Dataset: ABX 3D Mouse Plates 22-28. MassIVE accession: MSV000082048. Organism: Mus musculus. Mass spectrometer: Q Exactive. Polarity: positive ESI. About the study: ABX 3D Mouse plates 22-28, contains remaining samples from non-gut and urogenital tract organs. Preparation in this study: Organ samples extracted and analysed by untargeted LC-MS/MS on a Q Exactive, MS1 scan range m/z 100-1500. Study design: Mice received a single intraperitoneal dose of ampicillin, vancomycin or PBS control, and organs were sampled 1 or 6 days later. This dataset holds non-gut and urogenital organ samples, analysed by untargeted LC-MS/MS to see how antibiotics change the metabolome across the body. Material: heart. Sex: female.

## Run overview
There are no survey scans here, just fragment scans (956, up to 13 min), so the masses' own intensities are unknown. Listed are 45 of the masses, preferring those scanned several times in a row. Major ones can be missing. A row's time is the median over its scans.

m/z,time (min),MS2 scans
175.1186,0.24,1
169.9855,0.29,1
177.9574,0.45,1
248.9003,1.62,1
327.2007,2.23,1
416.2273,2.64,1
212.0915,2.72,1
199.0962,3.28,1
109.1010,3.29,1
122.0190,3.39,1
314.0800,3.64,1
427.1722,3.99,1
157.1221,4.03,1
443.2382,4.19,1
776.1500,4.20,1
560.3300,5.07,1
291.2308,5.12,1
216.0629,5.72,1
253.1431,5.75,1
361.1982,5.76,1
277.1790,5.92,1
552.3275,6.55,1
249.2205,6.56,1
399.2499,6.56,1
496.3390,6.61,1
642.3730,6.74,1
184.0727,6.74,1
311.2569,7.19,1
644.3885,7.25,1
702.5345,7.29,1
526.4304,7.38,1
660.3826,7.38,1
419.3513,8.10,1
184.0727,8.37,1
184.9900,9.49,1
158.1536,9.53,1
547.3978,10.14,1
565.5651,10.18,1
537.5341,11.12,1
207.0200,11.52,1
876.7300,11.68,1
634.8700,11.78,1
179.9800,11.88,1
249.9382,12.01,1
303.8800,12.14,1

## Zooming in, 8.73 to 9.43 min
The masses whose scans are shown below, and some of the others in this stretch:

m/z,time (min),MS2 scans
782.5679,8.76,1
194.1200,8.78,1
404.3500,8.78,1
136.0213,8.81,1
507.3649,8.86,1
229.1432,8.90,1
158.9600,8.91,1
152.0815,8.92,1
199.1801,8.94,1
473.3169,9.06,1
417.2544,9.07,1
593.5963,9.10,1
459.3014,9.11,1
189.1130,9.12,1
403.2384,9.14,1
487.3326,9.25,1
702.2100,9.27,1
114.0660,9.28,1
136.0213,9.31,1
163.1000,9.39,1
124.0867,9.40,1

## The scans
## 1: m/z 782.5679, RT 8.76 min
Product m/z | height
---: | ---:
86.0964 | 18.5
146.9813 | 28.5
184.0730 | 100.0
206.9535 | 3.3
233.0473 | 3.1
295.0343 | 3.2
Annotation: Composition C42H82NNaO8P+; not identified further. Confidence 0.95. Class: Glycerophospholipids.
Assigned peaks: 86.0964 = C5H12N+; 146.9813 = C2H5NaO4P+

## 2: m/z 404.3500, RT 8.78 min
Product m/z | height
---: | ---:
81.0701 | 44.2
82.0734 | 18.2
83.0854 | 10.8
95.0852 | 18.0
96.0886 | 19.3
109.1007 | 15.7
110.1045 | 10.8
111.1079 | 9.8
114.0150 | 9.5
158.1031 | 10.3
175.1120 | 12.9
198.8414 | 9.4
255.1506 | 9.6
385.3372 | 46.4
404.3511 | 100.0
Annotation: Low-mass fragments fit 109.1007 C8H13+, 95.0852 C7H11+, 83.0854 C6H11+, 81.0701 C6H9+. No formula scored well. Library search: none.

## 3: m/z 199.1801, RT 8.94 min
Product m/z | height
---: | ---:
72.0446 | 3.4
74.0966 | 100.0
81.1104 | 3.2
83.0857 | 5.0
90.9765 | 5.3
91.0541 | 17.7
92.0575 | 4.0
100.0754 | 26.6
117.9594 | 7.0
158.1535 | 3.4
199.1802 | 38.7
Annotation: Ion C11H23N2O+, likely [M+H]+ of C11H22N2O; structure open. Confidence 0.93. Class: Organic carbonic acids and derivatives.
Assigned peaks: 74.0966 = C4H12N+; 83.0857 = C6H11+; 91.0541 = C7H7+; 100.0754 = C5H10NO+; 199.1802 = C11H23N2O+ (precursor)
Chance of each structure for C11H22N2O [M+H]+: 0.20 3-cyclohexyl-1,1-diethylurea, CCN(CC)C(=O)NC1CCCCC1; 0.80 other

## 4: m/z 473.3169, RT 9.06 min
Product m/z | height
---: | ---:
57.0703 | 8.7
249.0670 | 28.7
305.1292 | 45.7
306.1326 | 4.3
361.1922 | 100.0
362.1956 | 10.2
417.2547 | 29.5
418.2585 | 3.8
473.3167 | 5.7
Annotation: Ion C29H46O3P+, likely [M+H]+ of C29H45O3P; structure open. Confidence 0.94. Class: Benzene and substituted derivatives.
Assigned peaks: 57.0703 = C4H9+; 249.0670 = C13H14O3P+; 305.1292 = C17H22O3P+; 361.1922 = C21H30O3P+; 417.2547 = C25H38O3P+; 473.3167 = C29H46O3P+ (precursor)
Chance of each structure for C29H45O3P [M+H]+: 0.25 CC(C)(C)c1ccc(OP(C)(=O)Oc2ccc(C(C)(C)C)cc2C(C)(C)C)c(C(C)(C)C)c1; 0.14 bis(2,4-ditert-butylphenyl) methyl phosphite, COP(Oc1ccc(C(C)(C)C)cc1C(C)(C)C)Oc1ccc(C(C)(C)C)cc1C(C)(C)C; 0.11 Cc1cc(C(C)(C)C)c(OP(O)Oc2ccc(C(C)(C)C)cc2C(C)(C)C)c(C(C)(C)C)c1; 0.50 other

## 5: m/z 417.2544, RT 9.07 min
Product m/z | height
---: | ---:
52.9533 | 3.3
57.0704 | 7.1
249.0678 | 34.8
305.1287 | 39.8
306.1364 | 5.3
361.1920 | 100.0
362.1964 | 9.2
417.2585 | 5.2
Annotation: Ion C25H38O3P+, likely [M+H]+ of C25H37O3P; structure open. Confidence 0.91. Class: Benzene and substituted derivatives.
Assigned peaks: 57.0704 = C4H9+; 249.0678 = C13H14O3P+; 305.1287 = C17H22O3P+; 361.1920 = C21H30O3P+; 417.2585 = C25H38O3P+ (precursor)
Chance of each structure for C25H37O3P [M+H]+: 0.08 CC(C)(C)c1ccc(OP(C)(=O)Oc2ccc(C(C)(C)C)cc2C(C)(C)C)cc1 (in silico); 0.05 Cc1ccc(OP(O)Oc2ccc(C(C)(C)C)cc2C(C)(C)C)c(C(C)(C)C)c1; 0.04 Cc1cc(C(C)(C)C)ccc1OP(O)Oc1ccc(C(C)(C)C)cc1C(C)(C)C; 0.83 other

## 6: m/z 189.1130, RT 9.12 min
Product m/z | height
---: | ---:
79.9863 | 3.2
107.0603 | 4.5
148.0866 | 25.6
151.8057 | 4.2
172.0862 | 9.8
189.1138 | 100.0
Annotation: Composition C10H13N4+; not identified further. Confidence 0.99.
Assigned peaks: 107.0603 = C6H7N2+; 148.0866 = C8H10N3+; 172.0862 = C10H10N3+; 189.1138 = C10H13N4+ (precursor)

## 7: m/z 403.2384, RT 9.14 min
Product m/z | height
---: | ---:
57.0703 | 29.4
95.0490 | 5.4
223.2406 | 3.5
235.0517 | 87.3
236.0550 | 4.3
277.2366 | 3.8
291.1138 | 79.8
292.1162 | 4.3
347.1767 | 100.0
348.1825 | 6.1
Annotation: Ion C24H36O3P+, likely [M+H]+ of C24H35O3P; structure open. Confidence 0.97. Class: Benzene and substituted derivatives.
Assigned peaks: 57.0703 = C4H9+; 235.0517 = C12H12O3P+; 291.1138 = C16H20O3P+; 347.1767 = C20H28O3P+
Chance of each structure for C24H35O3P [M+H]+: 0.12 CC(C)(C)c1ccc(OP(O)Oc2ccc(C(C)(C)C)cc2C(C)(C)C)cc1; 0.09 CC(C)(C)c1ccc(OP(O)Oc2ccccc2C(C)(C)C)c(C(C)(C)C)c1; 0.04 CCCCOP(Oc1ccc(C(C)(C)C)cc1)Oc1ccc(C(C)(C)C)cc1 (in silico); 0.75 other

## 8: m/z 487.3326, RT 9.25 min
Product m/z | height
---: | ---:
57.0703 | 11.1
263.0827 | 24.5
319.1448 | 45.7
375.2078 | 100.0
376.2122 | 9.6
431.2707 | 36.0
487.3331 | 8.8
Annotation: Ion C30H48O3P+, likely [M+H]+ of C30H47O3P; structure open. Confidence 0.98. Class: Benzene and substituted derivatives.
Assigned peaks: 57.0703 = C4H9+; 263.0827 = C14H16O3P+; 319.1448 = C18H24O3P+; 375.2078 = C22H32O3P+; 431.2707 = C26H40O3P+; 487.3331 = C30H48O3P+ (precursor)
Chance of each structure for C30H47O3P [M+H]+: 0.08 CCP(=O)(Oc1ccc(C(C)(C)C)cc1C(C)(C)C)Oc1ccc(C(C)(C)C)cc1C(C)(C)C (in silico); 0.06 bis(2,4-ditert-butyl-6-methylphenyl) hydrogen phosphite, Cc1cc(C(C)(C)C)cc(C(C)(C)C)c1OP(O)Oc1c(C)cc(C(C)(C)C)cc1C(C)(C)C; 0.04 bis(2,4-ditert-butylphenyl) ethyl phosphite, CCOP(Oc1ccc(C(C)(C)C)cc1C(C)(C)C)Oc1ccc(C(C)(C)C)cc1C(C)(C)C; 0.04 bis(2,6-ditert-butyl-4-methylphenyl) hydrogen phosphite, Cc1cc(C(C)(C)C)c(OP(O)Oc2c(C(C)(C)C)cc(C)cc2C(C)(C)C)c(C(C)(C)C)c1; 0.78 other

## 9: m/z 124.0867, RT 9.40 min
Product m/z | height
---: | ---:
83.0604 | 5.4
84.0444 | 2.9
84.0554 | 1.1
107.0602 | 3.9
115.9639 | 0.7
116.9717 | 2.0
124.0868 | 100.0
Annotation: Composition C6H10N3+; not identified further. Confidence 1.00. Class: Diazines.
Assigned peaks: 83.0604 = C4H7N2+; 84.0554 = C3H6N3+; 107.0602 = C6H7N2+; 124.0868 = C6H10N3+ (precursor)

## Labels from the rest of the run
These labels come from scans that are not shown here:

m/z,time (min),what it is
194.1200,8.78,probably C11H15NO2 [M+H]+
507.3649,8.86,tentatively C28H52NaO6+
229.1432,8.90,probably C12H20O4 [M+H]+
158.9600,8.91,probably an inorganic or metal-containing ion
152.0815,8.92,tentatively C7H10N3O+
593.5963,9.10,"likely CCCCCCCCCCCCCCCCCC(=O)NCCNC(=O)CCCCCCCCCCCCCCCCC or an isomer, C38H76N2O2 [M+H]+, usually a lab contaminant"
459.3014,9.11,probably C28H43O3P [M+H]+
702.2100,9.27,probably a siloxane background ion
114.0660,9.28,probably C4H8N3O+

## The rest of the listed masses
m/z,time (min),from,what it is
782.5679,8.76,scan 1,C42H82NNaO8P+
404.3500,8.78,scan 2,unknown
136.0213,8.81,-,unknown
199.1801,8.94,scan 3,probably C11H22N2O [M+H]+
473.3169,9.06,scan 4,probably C29H45O3P [M+H]+
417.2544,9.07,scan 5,probably C25H37O3P [M+H]+
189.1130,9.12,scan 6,C10H13N4+
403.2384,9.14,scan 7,probably C24H35O3P [M+H]+
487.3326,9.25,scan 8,probably C30H47O3P [M+H]+
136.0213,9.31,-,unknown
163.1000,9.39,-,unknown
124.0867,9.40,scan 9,C6H10N3+